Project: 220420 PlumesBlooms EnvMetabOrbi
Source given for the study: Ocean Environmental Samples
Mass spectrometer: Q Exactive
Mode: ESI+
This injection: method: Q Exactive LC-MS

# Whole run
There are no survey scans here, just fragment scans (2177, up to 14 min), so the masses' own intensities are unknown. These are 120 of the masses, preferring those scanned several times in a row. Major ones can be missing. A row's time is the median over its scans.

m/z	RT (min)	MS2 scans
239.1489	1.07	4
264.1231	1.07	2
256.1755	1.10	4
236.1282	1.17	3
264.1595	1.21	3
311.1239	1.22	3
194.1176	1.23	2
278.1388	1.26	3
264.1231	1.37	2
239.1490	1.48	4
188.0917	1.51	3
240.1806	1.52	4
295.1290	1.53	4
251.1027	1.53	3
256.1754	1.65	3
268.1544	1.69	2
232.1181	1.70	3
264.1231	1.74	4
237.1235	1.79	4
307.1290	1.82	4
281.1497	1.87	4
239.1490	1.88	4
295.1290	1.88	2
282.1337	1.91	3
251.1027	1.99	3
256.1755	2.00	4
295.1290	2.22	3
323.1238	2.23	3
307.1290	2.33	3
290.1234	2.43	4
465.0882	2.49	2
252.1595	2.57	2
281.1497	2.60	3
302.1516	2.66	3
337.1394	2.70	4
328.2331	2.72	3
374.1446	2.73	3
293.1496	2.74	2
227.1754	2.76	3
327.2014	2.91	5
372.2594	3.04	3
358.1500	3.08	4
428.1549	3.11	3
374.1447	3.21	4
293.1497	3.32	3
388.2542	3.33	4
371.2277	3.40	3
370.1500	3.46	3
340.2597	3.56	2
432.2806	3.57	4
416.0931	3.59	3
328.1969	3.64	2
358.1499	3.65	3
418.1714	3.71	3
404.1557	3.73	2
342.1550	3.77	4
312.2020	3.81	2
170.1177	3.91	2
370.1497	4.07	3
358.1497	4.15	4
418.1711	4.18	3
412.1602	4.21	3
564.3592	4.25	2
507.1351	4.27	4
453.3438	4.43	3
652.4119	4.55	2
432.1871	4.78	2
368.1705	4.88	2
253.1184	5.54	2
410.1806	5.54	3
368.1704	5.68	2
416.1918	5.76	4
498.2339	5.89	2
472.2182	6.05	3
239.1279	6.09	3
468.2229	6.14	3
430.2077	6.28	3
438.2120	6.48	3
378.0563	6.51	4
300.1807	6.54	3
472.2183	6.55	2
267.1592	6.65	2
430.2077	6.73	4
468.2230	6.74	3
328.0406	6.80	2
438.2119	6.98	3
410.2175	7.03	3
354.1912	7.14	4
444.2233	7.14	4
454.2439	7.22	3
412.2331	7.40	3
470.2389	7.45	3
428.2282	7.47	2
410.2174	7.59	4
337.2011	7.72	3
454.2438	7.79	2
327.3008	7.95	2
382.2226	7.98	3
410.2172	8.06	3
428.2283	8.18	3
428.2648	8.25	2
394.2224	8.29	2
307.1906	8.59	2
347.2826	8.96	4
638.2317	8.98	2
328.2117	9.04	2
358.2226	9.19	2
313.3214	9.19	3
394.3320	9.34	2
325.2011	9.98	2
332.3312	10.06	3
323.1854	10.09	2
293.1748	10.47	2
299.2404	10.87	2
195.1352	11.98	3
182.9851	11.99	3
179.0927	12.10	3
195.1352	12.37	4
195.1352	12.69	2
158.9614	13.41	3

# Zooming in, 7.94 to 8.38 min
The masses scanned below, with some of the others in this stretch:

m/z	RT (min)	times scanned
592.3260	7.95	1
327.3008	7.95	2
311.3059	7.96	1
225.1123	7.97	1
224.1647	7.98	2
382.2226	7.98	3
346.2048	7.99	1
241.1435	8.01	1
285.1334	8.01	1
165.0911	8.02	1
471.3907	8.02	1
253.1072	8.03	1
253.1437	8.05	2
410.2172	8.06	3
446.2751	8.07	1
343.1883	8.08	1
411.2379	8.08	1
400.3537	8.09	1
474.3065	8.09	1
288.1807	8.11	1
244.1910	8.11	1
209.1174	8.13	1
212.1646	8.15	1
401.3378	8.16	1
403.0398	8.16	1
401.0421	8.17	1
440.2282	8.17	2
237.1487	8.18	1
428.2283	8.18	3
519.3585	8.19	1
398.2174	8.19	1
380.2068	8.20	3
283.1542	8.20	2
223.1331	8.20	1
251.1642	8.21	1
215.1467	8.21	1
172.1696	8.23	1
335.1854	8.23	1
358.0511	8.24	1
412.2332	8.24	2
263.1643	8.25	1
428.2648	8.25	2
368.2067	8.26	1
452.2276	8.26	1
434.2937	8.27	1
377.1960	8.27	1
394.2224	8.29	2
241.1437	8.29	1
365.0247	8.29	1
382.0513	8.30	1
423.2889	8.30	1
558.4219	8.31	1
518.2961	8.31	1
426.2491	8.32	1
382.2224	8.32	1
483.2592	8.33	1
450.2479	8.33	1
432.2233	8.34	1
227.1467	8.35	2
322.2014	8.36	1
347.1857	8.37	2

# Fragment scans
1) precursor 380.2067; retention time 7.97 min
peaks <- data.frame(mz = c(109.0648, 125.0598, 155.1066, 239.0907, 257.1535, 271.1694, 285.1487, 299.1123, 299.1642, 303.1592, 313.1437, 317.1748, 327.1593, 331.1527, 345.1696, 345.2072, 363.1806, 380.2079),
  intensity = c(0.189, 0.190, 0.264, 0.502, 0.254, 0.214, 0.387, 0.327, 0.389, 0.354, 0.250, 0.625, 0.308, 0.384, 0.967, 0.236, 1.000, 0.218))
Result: Likely formula C20H26O6 ([M+NH4]+, ion C20H30NO6+). Confidence 0.94.
Peak formulas, by exact mass:
  109.0648: C7H9O+
  125.0598: C7H9O2+
  155.1066: C9H15O2+
  239.0907: C12H15O5+
  257.1535: C17H21O2+
  271.1694: C18H23O2+
  285.1487: C18H21O3+
  299.1642: C19H23O3+
  303.1592: C18H23O4+ (C2H7NO2 lost)
  313.1437: C19H21O4+
  317.1748: C19H25O4+ (CH5NO2 lost)
  327.1593: C20H23O4+ (2 H2O + NH3 lost)
  345.1696: C20H25O5+ (H2O + NH3 lost)
  363.1806: C20H27O6+ (NH3 lost)
  380.2079: C20H30NO6+ (precursor)

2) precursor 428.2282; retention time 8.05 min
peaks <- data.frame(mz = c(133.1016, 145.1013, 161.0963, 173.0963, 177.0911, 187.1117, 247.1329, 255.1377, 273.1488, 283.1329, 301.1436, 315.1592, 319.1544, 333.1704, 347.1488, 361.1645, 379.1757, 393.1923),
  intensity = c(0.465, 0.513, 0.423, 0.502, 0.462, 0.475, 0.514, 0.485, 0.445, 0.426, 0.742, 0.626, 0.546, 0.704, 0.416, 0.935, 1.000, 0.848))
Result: Likely formula C21H30O8 ([M+NH4]+, ion C21H34NO8+). Confidence 0.93.
Peak formulas, by exact mass:
  133.1016: C10H13+
  145.1013: C11H13+
  161.0963: C11H13O+
  173.0963: C12H13O+
  177.0911: C11H13O2+
  187.1117: C13H15O+
  247.1329: C15H19O3+
  283.1329: C18H19O3+
  301.1436: C18H21O4+
  315.1592: C19H23O4+
  319.1544: C18H23O5+
  333.1704: C19H25O5+
  347.1488: C19H23O6+
  361.1645: C20H25O6+
  379.1757: C20H27O7+
  393.1923: C21H29O7+ (H2O + NH3 lost)

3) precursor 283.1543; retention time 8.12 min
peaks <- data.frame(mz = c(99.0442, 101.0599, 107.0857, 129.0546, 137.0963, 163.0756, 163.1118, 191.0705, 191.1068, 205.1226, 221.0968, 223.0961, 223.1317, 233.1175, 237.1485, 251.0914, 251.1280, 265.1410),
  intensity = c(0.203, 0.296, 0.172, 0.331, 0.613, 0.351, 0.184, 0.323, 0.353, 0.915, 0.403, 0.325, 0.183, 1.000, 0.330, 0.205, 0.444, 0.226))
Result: Likely formula C15H22O5 ([M+H]+, ion C15H23O5+). Confidence 0.83.
Peak formulas, by exact mass:
  99.0442: C5H7O2+
  101.0599: C5H9O2+
  107.0857: C8H11+
  129.0546: C6H9O3+
  137.0963: C9H13O+
  163.0756: C10H11O2+
  163.1118: C11H15O+
  191.1068: C12H15O2+ (C3H8O3 lost)
  205.1226: C13H17O2+ (C2H6O3 lost)
  223.0961: C12H15O4+ (C3H8O lost)
  233.1175: C14H17O3+
  237.1485: C14H21O3+ (CH2O2 lost)
  251.1280: C14H19O4+ (CH4O lost)

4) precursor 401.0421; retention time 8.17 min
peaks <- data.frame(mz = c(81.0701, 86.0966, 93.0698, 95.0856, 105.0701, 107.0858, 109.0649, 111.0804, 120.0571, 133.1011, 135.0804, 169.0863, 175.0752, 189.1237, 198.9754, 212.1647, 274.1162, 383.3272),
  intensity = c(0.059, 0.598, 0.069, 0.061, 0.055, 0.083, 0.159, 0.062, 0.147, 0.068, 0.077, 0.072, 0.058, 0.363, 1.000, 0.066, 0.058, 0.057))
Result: Fragments with one fitting formula: 169.0863 C9H13O3+, 135.0804 C9H11O+, 133.1011 C10H13+, 111.0804 C7H11O+, 109.0649 C7H9O+, 107.0858 C8H11+, 105.0701 C8H9+, 95.0856 C7H11+, 93.0698 C7H9+, 86.0966 C5H12N+, 81.0701 C6H9+. Formula: undetermined. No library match.

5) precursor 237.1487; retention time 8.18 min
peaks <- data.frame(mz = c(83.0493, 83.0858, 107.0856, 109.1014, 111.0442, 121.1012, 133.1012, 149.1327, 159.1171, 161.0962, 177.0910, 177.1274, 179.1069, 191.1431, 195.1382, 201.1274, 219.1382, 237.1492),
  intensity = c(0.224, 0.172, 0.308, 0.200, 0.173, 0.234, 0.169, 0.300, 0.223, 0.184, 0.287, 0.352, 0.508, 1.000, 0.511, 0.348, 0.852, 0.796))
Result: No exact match. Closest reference: Valerenic acid, CC(=CC1CCC(C)C2CCC(C)=C12)C(=O)O ([M+H]+ 235.1693), shifted by +1.9793 (+O -CH2). That gives C14H20O3 ([M+H]+). The scaffold is a hypothesis.
Peak formulas, by exact mass:
  83.0493: C5H7O+
  83.0858: C6H11+
  107.0856: C8H11+
  109.1014: C8H13+
  111.0442: C6H7O2+
  121.1012: C9H13+
  133.1012: C10H13+
  149.1327: C11H17+ (C3H4O3 lost)
  159.1171: C12H15+ (C2H6O3 lost)
  161.0962: C11H13O+ (C3H8O2 lost)
  177.0910: C11H13O2+ (C3H8O lost)
  179.1069: C11H15O2+ (C3H6O lost)
  191.1431: C13H19O+ (CH2O2 lost)
  201.1274: C14H17O+ (2 H2O lost)
  219.1382: C14H19O2+ (H2O lost)
  237.1492: C14H21O3+ (precursor)

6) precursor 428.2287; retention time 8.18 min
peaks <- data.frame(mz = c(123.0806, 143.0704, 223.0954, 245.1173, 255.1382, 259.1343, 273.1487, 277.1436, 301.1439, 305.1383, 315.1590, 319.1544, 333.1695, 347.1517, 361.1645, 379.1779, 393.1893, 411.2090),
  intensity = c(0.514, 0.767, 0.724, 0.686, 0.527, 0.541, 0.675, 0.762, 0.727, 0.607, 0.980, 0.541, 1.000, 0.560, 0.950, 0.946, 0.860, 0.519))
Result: Likely formula C21H30O8 ([M+NH4]+, ion C21H34NO8+). Confidence 0.95.
Peak formulas, by exact mass:
  123.0806: C8H11O+
  143.0704: C7H11O3+
  277.1436: C16H21O4+
  301.1439: C18H21O4+
  315.1590: C19H23O4+
  319.1544: C18H23O5+
  333.1695: C19H25O5+
  361.1645: C20H25O6+

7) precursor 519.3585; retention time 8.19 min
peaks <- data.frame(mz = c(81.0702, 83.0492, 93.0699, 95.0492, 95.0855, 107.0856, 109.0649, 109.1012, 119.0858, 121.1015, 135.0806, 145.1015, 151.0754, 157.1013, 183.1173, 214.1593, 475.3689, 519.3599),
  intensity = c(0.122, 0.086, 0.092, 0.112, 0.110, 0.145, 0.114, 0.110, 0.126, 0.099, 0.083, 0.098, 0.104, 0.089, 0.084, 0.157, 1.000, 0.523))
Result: Ion formula probably C33H47N2O3+. Confidence 0.72.
Peak formulas, by exact mass:
  81.0702: C6H9+
  83.0492: C5H7O+
  93.0699: C7H9+
  95.0492: C6H7O+
  95.0855: C7H11+
  107.0856: C8H11+
  109.0649: C7H9O+
  109.1012: C8H13+
  119.0858: C9H11+
  121.1015: C9H13+
  135.0806: C9H11O+
  145.1015: C11H13+
  151.0754: C9H11O2+
  157.1013: C12H13+
  183.1173: C14H15+
  214.1593: C15H20N+
  475.3689: C32H47N2O+ (CO2 lost)
  519.3599: C33H47N2O3+ (precursor)

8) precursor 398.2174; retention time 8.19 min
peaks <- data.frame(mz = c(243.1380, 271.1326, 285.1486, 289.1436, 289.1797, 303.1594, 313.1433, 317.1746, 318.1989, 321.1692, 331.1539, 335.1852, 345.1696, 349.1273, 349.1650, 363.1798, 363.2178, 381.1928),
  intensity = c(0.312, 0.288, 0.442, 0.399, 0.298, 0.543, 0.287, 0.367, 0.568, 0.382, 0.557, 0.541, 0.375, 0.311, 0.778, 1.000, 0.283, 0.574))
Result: Likely formula C20H28O7 ([M+NH4]+, ion C20H32NO7+). Confidence 0.95.
Peak formulas, by exact mass:
  271.1326: C17H19O3+
  285.1486: C18H21O3+
  289.1436: C17H21O4+
  289.1797: C18H25O3+
  303.1594: C18H23O4+
  313.1433: C19H21O4+
  317.1746: C19H25O4+
  321.1692: C18H25O5+ (C2H7NO2 lost)
  331.1539: C19H23O5+
  335.1852: C19H27O5+ (CH5NO2 lost)
  345.1696: C20H25O5+ (2 H2O + NH3 lost)
  349.1650: C19H25O6+
  363.1798: C20H27O6+ (H2O + NH3 lost)

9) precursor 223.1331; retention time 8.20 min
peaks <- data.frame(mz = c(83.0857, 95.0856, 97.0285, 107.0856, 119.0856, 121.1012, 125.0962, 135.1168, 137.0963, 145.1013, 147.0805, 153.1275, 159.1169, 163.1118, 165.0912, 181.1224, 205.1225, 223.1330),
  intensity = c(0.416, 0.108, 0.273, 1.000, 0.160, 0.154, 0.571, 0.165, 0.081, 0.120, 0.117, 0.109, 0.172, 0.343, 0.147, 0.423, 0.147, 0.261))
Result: The ion is C13H19O3+. Confidence 1.00.
Peak formulas, by exact mass:
  83.0857: C6H11+
  95.0856: C7H11+
  97.0285: C5H5O2+
  107.0856: C8H11+
  119.0856: C9H11+
  121.1012: C9H13+
  125.0962: C8H13O+ (C5H6O2 lost)
  135.1168: C10H15+ (C3H4O3 lost)
  137.0963: C9H13O+ (C4H6O2 lost)
  145.1013: C11H13+ (C2H6O3 lost)
  147.0805: C10H11O+ (C3H8O2 lost)
  153.1275: C10H17O+ (C3H2O2 lost)
  159.1169: C12H15+ (CH2O2 + H2O lost)
  163.1118: C11H15O+ (C2H4O2 lost)
  165.0912: C10H13O2+ (C3H6O lost)
  181.1224: C11H17O2+ (C2H2O lost)
  205.1225: C13H17O2+ (H2O lost)
  223.1330: C13H19O3+ (precursor)

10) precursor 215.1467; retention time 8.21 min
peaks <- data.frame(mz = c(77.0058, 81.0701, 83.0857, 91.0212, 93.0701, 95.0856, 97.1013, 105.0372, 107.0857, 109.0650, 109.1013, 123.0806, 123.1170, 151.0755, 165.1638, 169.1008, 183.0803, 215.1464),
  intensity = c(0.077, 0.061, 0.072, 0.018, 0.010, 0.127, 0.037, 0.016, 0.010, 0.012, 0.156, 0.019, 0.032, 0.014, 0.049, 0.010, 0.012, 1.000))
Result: Likely formula C12H22OS ([M+H]+, ion C12H23OS+). Confidence 0.91.
Peak formulas, by exact mass:
  77.0058: C2H5OS+
  81.0701: C6H9+
  83.0857: C6H11+
  91.0212: C3H7OS+
  93.0701: C7H9+
  95.0856: C7H11+
  97.1013: C7H13+
  105.0372: C4H9OS+
  107.0857: C8H11+
  109.0650: C7H9O+
  109.1013: C8H13+
  123.0806: C8H11O+
  123.1170: C9H15+ (C3H8OS lost)
  165.1638: C12H21+ (H2OS lost)
  215.1464: C12H23OS+ (precursor)

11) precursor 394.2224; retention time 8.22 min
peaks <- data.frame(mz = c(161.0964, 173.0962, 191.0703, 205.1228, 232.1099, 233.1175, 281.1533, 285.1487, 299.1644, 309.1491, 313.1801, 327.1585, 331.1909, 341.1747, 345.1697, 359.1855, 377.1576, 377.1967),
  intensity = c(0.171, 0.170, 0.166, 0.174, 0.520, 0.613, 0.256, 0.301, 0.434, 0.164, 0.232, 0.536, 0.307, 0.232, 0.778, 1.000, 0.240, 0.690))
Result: Likely formula C21H28O6 ([M+NH4]+, ion C21H32NO6+). Confidence 0.97.
Peak formulas, by exact mass:
  161.0964: C11H13O+
  173.0962: C12H13O+
  191.0703: C11H11O3+
  205.1228: C13H17O2+
  232.1099: C14H16O3+•
  233.1175: C14H17O3+
  281.1533: C19H21O2+
  285.1487: C18H21O3+
  299.1644: C19H23O3+
  309.1491: C20H21O3+
  313.1801: C20H25O3+
  327.1585: C20H23O4+
  331.1909: C20H27O4+ (CH5NO2 lost)
  341.1747: C21H25O4+ (2 H2O + NH3 lost)
  345.1697: C20H25O5+
  359.1855: C21H27O5+ (H2O + NH3 lost)
  377.1967: C21H29O6+ (NH3 lost)

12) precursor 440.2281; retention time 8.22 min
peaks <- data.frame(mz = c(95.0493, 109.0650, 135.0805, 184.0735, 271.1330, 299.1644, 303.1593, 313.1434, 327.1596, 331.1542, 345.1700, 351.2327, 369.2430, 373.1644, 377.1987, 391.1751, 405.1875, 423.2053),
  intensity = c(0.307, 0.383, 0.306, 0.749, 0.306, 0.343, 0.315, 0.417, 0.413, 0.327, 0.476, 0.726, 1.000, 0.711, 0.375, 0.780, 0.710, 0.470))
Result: Fragments with one fitting formula: 135.0805 C9H11O+, 109.0650 C7H9O+, 95.0493 C6H7O+. Formula: undetermined. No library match.

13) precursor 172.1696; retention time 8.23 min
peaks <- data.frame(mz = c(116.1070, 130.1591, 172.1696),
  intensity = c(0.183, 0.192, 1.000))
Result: Likely formula C10H21NO ([M+H]+, ion C10H22NO+). Confidence 0.99. Likely class: Carboxylic acids and derivatives.
Ranked candidates for C10H21NO [M+H]+:
  N,N-Dibutylacetamide, CCCCN(CCCC)C(C)=O, p=0.39
  none of these, p=0.61
Peak formulas, by exact mass:
  116.1070: C6H14NO+ (C4H8 lost)
  130.1591: C8H20N+ (C2H2O lost)
  172.1696: C10H22NO+ (precursor)

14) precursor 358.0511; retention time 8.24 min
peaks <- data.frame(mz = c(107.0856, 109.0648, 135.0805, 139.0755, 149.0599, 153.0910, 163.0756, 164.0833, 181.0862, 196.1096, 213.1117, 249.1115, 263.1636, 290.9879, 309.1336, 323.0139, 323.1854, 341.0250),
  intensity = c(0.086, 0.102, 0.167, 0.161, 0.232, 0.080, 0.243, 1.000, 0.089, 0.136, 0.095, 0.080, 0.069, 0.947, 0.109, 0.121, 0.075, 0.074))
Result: Precursor loses H2O + NH3 to 323.0139. Fragments with one fitting formula: 153.0910 C9H13O2+, 139.0755 C8H11O2+, 135.0805 C9H11O+, 109.0648 C7H9O+, 107.0856 C8H11+. Formula candidates: C14H17NO6PS+, score 0.29. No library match.

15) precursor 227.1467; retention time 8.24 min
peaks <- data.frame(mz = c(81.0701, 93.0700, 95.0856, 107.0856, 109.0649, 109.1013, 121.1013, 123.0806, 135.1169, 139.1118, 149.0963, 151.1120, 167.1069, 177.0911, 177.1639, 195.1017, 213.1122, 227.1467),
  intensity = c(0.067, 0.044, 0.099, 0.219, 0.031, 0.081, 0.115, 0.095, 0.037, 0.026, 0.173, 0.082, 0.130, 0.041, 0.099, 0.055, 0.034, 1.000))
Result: Ion formula probably C13H23OS+. The call may need more than this one scan. Confidence 0.71.
Peak formulas, by exact mass:
  81.0701: C6H9+
  93.0700: C7H9+
  95.0856: C7H11+
  107.0856: C8H11+
  109.0649: C7H9O+
  109.1013: C8H13+
  121.1013: C9H13+
  123.0806: C8H11O+
  135.1169: C10H15+ (C3H8OS lost)
  139.1118: C9H15O+ (C4H8S lost)
  149.0963: C10H13O+
  151.1120: C10H15O+ (C3H8S lost)
  177.1639: C13H21+ (H2OS lost)
  227.1467: C13H23OS+ (precursor)

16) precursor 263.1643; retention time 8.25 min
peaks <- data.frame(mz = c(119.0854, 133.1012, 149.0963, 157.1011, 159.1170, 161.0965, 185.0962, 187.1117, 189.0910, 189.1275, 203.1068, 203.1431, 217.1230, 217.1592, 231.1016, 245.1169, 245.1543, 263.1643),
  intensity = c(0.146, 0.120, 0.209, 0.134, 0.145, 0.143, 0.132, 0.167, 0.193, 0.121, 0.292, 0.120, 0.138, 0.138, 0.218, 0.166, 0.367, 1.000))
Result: The ion is C16H23O3+. Confidence 1.00.
Peak formulas, by exact mass:
  119.0854: C9H11+
  133.1012: C10H13+
  149.0963: C10H13O+
  157.1011: C12H13+
  159.1170: C12H15+
  161.0965: C11H13O+
  185.0962: C13H13O+
  187.1117: C13H15O+ (C3H8O2 lost)
  189.0910: C12H13O2+ (C4H10O lost)
  189.1275: C13H17O+ (C3H6O2 lost)
  203.1068: C13H15O2+ (C3H8O lost)
  203.1431: C14H19O+ (C2H4O2 lost)
  217.1230: C14H17O2+ (C2H6O lost)
  217.1592: C15H21O+ (CH2O2 lost)
  245.1543: C16H21O2+ (H2O lost)
  263.1643: C16H23O3+ (precursor)

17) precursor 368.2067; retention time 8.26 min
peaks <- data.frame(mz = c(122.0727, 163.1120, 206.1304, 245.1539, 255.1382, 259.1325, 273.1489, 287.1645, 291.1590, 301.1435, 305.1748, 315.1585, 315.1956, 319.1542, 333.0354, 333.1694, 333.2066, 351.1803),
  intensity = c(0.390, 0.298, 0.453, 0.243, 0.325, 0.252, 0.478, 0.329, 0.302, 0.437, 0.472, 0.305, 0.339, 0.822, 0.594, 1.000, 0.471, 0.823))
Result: Likely formula C19H26O6 ([M+NH4]+, ion C19H30NO6+). Confidence 0.99.
Peak formulas, by exact mass:
  122.0727: C8H10O+•
  163.1120: C11H15O+
  206.1304: C13H18O2+•
  245.1539: C16H21O2+
  255.1382: C17H19O2+
  259.1325: C16H19O3+
  273.1489: C17H21O3+
  287.1645: C18H23O3+
  291.1590: C17H23O4+ (C2H7NO2 lost)
  301.1435: C18H21O4+
  305.1748: C18H25O4+ (CH5NO2 lost)
  315.1585: C19H23O4+ (2 H2O + NH3 lost)
  319.1542: C18H23O5+
  333.1694: C19H25O5+ (H2O + NH3 lost)
  351.1803: C19H27O6+ (NH3 lost)

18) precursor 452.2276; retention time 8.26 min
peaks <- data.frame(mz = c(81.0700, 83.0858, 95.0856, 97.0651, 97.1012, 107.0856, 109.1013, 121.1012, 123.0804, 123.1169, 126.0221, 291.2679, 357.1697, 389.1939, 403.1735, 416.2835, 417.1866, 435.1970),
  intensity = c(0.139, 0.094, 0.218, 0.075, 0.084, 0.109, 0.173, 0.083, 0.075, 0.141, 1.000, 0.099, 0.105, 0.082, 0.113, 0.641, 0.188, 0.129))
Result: The ion is C23H34NO8+. A better scan would help confirm this. Much of the strong signal is not assigned to this ion.

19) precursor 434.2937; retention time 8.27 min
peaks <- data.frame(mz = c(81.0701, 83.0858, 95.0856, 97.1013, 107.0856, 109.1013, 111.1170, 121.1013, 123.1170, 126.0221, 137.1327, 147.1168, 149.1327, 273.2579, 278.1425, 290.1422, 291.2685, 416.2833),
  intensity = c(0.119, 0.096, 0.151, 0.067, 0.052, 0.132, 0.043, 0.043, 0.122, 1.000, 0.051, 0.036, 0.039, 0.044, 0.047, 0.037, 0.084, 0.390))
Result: Tentatively the lipid FA 20:1;O amide of taurine (C22H43NO5S, [M+H]+). Confidence 0.78.
Peak formulas, by exact mass:
  81.0701: C6H9+
  83.0858: C6H11+
  95.0856: C7H11+
  97.1013: C7H13+
  107.0856: C8H11+
  109.1013: C8H13+
  111.1170: C8H15+
  121.1013: C9H13+
  123.1170: C9H15+
  126.0221: C2H8NO3S+
  137.1327: C10H17+
  273.2579: C20H33+
  278.1425: C12H24NO4S+
  291.2685: C20H35O+
  416.2833: C22H42NO4S+ (H2O lost)

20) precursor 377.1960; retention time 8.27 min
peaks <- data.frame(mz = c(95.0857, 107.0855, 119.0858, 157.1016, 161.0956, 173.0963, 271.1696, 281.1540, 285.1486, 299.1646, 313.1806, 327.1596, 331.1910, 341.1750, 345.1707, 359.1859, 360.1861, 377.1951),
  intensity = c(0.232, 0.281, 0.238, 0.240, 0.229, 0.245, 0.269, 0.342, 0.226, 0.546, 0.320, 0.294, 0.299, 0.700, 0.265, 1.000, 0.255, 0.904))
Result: Elutes with scan 11, and the two masses fit one molecule, C21H28O6, as [M+NH4]+ there and [M+H]+ here. So this ion is probably C21H29O6+.
Peak formulas, by exact mass:
  95.0857: C7H11+
  107.0855: C8H11+
  119.0858: C9H11+
  157.1016: C12H13+
  161.0956: C11H13O+
  173.0963: C12H13O+
  271.1696: C18H23O2+
  281.1540: C19H21O2+
  285.1486: C18H21O3+ (C3H8O3 lost)
  299.1646: C19H23O3+ (C2H6O3 lost)
  313.1806: C20H25O3+ (CH2O2 + H2O lost)
  327.1596: C20H23O4+
  331.1910: C20H27O4+ (CH2O2 lost)
  341.1750: C21H25O4+ (2 H2O lost)
  345.1707: C20H25O5+ (CH4O lost)
  359.1859: C21H27O5+ (H2O lost)
  377.1951: C21H29O6+ (precursor)

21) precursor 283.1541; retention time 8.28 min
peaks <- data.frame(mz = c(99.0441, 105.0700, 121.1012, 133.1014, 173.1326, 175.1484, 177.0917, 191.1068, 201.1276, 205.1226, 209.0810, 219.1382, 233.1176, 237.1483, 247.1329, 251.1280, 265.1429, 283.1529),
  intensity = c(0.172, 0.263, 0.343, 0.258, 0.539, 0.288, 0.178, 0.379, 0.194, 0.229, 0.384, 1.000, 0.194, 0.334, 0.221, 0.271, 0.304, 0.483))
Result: The ion is C15H23O5+. Confidence 1.00.
Peak formulas, by exact mass:
  99.0441: C5H7O2+
  105.0700: C8H9+
  121.1012: C9H13+
  133.1014: C10H13+
  173.1326: C13H17+
  175.1484: C13H19+
  177.0917: C11H13O2+
  191.1068: C12H15O2+ (C3H8O3 lost)
  201.1276: C14H17O+
  205.1226: C13H17O2+ (C2H6O3 lost)
  209.0810: C11H13O4+ (C4H10O lost)
  219.1382: C14H19O2+ (CH2O2 + H2O lost)
  233.1176: C14H17O3+
  237.1483: C14H21O3+ (CH2O2 lost)
  247.1329: C15H19O3+ (2 H2O lost)
  251.1280: C14H19O4+ (CH4O lost)
  265.1429: C15H21O4+ (H2O lost)
  283.1529: C15H23O5+ (precursor)

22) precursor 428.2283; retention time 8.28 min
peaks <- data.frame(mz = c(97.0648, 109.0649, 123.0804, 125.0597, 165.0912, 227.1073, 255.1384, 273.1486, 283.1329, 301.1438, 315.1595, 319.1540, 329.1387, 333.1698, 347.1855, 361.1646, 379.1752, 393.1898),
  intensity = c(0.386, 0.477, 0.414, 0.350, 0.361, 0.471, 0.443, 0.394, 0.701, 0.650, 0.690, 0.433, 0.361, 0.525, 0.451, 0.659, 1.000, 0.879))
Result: Likely formula C21H30O8 ([M+NH4]+, ion C21H34NO8+). Confidence 0.96.
Peak formulas, by exact mass:
  97.0648: C6H9O+
  109.0649: C7H9O+
  123.0804: C8H11O+
  125.0597: C7H9O2+
  165.0912: C10H13O2+
  227.1073: C15H15O2+
  283.1329: C18H19O3+
  301.1438: C18H21O4+
  315.1595: C19H23O4+
  319.1540: C18H23O5+
  329.1387: C19H21O5+
  333.1698: C19H25O5+
  347.1855: C20H27O5+
  361.1646: C20H25O6+
  379.1752: C20H27O7+

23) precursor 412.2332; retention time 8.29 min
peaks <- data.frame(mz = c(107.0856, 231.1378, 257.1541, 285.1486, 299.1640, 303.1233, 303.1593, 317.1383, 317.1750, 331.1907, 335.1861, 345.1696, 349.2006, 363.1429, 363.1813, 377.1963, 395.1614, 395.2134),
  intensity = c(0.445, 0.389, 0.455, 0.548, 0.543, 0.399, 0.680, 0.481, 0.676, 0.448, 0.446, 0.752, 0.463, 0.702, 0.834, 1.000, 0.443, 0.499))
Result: Likely formula C21H30O7 ([M+NH4]+, ion C21H34NO7+). Confidence 0.94.
Peak formulas, by exact mass:
  107.0856: C8H11+
  231.1378: C15H19O2+
  285.1486: C18H21O3+
  299.1640: C19H23O3+
  303.1593: C18H23O4+
  317.1383: C18H21O5+
  317.1750: C19H25O4+
  331.1907: C20H27O4+
  335.1861: C19H27O5+ (C2H7NO2 lost)
  345.1696: C20H25O5+
  349.2006: C20H29O5+ (CH5NO2 lost)
  363.1813: C20H27O6+
  377.1963: C21H29O6+ (H2O + NH3 lost)

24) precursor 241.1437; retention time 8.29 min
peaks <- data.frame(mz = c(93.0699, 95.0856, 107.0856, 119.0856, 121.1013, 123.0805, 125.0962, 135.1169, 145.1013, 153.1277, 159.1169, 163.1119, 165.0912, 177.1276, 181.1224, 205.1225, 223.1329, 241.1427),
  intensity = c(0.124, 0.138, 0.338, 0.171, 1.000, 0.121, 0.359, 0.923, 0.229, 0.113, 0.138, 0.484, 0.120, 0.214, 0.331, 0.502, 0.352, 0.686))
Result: Likely formula C13H20O4 ([M+H]+, ion C13H21O4+). Confidence 0.96.
Peak formulas, by exact mass:
  93.0699: C7H9+
  95.0856: C7H11+
  107.0856: C8H11+
  119.0856: C9H11+
  121.1013: C9H13+
  123.0805: C8H11O+
  125.0962: C8H13O+
  135.1169: C10H15+
  145.1013: C11H13+
  153.1277: C10H17O+ (C3H4O3 lost)
  159.1169: C12H15+
  163.1119: C11H15O+ (C2H6O3 lost)
  165.0912: C10H13O2+ (C3H8O2 lost)
  177.1276: C12H17O+ (CH2O2 + H2O lost)
  181.1224: C11H17O2+ (C2H4O2 lost)
  205.1225: C13H17O2+ (2 H2O lost)
  223.1329: C13H19O3+ (H2O lost)
  241.1427: C13H21O4+ (precursor)

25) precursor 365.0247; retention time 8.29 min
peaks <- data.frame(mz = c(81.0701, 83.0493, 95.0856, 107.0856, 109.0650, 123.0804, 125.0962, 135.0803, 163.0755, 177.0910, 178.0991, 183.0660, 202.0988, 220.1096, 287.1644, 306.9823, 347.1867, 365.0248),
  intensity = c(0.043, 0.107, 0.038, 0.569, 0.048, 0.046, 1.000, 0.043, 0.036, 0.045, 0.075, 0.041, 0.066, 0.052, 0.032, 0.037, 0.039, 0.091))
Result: Fragments with one fitting formula: 125.0962 C8H13O+, 107.0856 C8H11+, 83.0493 C5H7O+. Formula candidates: C14H14BrN4O3+, score 0.38; C17H14ClO5S+, score 0.14. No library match.

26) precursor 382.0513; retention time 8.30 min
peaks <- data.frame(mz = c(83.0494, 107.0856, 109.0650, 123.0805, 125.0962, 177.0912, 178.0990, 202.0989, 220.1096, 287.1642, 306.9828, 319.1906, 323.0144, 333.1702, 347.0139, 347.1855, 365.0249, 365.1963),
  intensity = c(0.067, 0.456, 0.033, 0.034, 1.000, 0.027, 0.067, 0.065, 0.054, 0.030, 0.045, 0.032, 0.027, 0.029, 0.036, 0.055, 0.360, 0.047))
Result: Precursor loses NH3 to 365.0249. Fragments with one fitting formula: 125.0962 C8H13O+, 107.0856 C8H11+, 83.0494 C5H7O+. Formula candidates: C17H17ClNO5S+, score 0.10. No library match.

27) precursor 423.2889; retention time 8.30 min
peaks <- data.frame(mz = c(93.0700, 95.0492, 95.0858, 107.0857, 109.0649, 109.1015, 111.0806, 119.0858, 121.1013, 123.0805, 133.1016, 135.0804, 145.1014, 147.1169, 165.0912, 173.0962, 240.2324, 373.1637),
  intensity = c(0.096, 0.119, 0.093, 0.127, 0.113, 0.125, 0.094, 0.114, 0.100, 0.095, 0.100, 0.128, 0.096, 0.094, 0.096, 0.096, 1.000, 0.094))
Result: Ion formula probably C20H43N2O5S+. Confidence 0.57.
Ranked candidates for C20H42N2O5S [M+H]+:
  CCCCCCCCCCCC(=O)NCCC[N+](C)(C)CC(O)CS(=O)(=O)[O-], p=0.20
  none of these, p=0.80
Peak formulas, by exact mass:
  93.0700: C7H9+
  95.0492: C6H7O+
  95.0858: C7H11+
  107.0857: C8H11+
  109.0649: C7H9O+
  109.1015: C8H13+
  111.0806: C7H11O+
  119.0858: C9H11+
  121.1013: C9H13+
  123.0805: C8H11O+
  133.1016: C10H13+
  135.0804: C9H11O+
  145.1014: C11H13+
  147.1169: C11H15+
  165.0912: C10H13O2+
  173.0962: C12H13O+
  240.2324: C15H30NO+

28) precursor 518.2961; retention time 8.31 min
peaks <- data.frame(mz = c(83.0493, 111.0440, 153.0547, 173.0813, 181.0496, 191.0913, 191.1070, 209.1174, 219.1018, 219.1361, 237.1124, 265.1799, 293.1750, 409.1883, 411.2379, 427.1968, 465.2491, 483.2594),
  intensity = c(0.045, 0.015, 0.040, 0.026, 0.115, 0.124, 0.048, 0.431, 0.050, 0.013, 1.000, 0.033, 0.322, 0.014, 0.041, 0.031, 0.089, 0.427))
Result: Likely formula C25H40O10 ([M+NH4]+, ion C25H44NO10+). Confidence 0.90.
Peak formulas, by exact mass:
  83.0493: C5H7O+
  153.0547: C8H9O3+
  181.0496: C9H9O4+
  191.0913: C8H15O5+
  191.1070: C12H15O2+
  209.1174: C12H17O3+
  219.1018: C13H15O3+
  237.1124: C13H17O4+
  293.1750: C17H25O4+
  411.2379: C22H35O7+
  465.2491: C25H37O8+ (2 H2O + NH3 lost)
  483.2594: C25H39O9+ (H2O + NH3 lost)

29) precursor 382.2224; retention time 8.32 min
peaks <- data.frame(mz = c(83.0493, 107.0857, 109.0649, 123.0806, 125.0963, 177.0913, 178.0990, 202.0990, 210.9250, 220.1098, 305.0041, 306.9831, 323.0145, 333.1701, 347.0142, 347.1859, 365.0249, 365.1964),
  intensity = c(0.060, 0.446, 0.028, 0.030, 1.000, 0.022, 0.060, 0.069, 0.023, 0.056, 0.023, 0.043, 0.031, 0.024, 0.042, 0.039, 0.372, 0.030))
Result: Likely formula C20H28O6 ([M+NH4]+, ion C20H32NO6+). Confidence 0.99.
Peak formulas, by exact mass:
  83.0493: C5H7O+
  107.0857: C8H11+
  125.0963: C8H13O+

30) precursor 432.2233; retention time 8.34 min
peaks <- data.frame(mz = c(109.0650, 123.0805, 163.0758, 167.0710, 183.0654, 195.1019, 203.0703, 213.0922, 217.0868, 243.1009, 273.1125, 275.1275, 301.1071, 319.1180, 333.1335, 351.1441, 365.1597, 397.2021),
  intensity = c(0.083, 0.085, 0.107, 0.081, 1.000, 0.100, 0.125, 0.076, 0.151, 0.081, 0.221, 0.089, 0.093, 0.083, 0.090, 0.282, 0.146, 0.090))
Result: Ion formula probably C20H34NO9+. Confidence 0.54.
Peak formulas, by exact mass:
  109.0650: C7H9O+
  123.0805: C8H11O+
  163.0758: C10H11O2+
  167.0710: C9H11O3+
  183.0654: C9H11O4+
  195.1019: C11H15O3+
  203.0703: C12H11O3+
  213.0922: C14H13O2+
  217.0868: C13H13O3+
  301.1071: C17H17O5+
  319.1180: C17H19O6+
  333.1335: C18H21O6+
  351.1441: C18H23O7+
  365.1597: C19H25O7+

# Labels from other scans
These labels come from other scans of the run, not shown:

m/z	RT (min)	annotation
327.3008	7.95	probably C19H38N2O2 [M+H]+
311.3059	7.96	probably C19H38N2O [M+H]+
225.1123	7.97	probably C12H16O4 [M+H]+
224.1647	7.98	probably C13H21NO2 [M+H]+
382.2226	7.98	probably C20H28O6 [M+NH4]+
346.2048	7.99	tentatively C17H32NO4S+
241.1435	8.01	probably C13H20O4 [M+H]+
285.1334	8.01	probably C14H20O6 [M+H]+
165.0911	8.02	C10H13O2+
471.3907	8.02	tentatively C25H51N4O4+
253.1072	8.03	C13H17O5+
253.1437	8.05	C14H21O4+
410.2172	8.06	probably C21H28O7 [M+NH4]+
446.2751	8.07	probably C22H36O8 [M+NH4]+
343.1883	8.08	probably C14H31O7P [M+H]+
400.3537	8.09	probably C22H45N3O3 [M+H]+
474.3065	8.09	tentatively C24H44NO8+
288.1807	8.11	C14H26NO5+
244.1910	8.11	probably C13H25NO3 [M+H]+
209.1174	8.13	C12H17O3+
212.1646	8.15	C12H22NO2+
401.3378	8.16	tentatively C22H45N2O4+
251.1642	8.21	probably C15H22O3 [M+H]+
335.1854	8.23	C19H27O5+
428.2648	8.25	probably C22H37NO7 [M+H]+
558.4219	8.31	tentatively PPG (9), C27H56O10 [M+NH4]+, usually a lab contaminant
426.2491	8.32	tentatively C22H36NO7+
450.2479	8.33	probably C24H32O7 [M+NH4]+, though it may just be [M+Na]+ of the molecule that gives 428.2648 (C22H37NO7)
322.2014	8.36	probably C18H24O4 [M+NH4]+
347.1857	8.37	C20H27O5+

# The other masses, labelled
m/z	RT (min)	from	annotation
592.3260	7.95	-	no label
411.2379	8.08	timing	probably [M+H-H2O]+ of the molecule that gives 446.2751 (C22H36O8)
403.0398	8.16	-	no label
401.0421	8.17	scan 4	no label
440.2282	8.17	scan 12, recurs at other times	no label (perhaps background, or a peak's tail)
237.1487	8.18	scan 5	probably C14H20O3 [M+H]+
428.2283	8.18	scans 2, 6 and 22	probably C21H30O8 [M+NH4]+
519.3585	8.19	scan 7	tentatively C33H47N2O3+
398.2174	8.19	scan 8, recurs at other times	probably C20H28O7 [M+NH4]+ (perhaps background, or a peak's tail)
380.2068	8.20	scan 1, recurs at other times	probably C20H26O6 [M+NH4]+ (perhaps background, or a peak's tail)
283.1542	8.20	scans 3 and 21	probably C15H22O5 [M+H]+
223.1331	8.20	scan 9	C13H19O3+
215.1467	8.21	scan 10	probably C12H22OS [M+H]+
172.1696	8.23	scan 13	probably C10H21NO [M+H]+
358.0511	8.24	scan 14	no label
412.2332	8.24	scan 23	probably C21H30O7 [M+NH4]+
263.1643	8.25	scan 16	C16H23O3+
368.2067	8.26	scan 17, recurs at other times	probably C19H26O6 [M+NH4]+ (perhaps background, or a peak's tail)
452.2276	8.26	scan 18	probably C23H34NO8+ (the spectrum may be mixed)
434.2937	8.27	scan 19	tentatively FA 20:1;O amide of taurine, C22H43NO5S [M+H]+
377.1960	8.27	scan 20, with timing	probably [M+H-H2O]+ of the molecule that gives 412.2332 (C21H30O7)
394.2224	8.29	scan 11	probably C21H28O6 [M+NH4]+
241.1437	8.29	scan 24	probably C13H20O4 [M+H]+
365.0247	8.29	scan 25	no label
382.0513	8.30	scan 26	no label
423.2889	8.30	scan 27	tentatively C20H43N2O5S+
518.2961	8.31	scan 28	probably C25H40O10 [M+NH4]+
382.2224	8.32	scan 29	probably C20H28O6 [M+NH4]+
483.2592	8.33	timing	probably [M+H-H2O]+ of the molecule that gives 518.2961 (C25H40O10)
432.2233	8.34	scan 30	tentatively C20H34NO9+
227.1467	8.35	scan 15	tentatively C13H23OS+

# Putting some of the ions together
- At 8.07 min, 2 masses probably come from one molecule, C22H36O8: 446.2751 [M+NH4]+ and 411.2379 [M+H-H2O]+.
- At 8.24 min, 2 masses probably come from one molecule, C21H30O7: 412.2332 [M+NH4]+ and 377.1960 [M+H-H2O]+.
- At 8.31 min, 2 masses probably come from one molecule, C25H40O10: 518.2961 [M+NH4]+ and 483.2592 [M+H-H2O]+.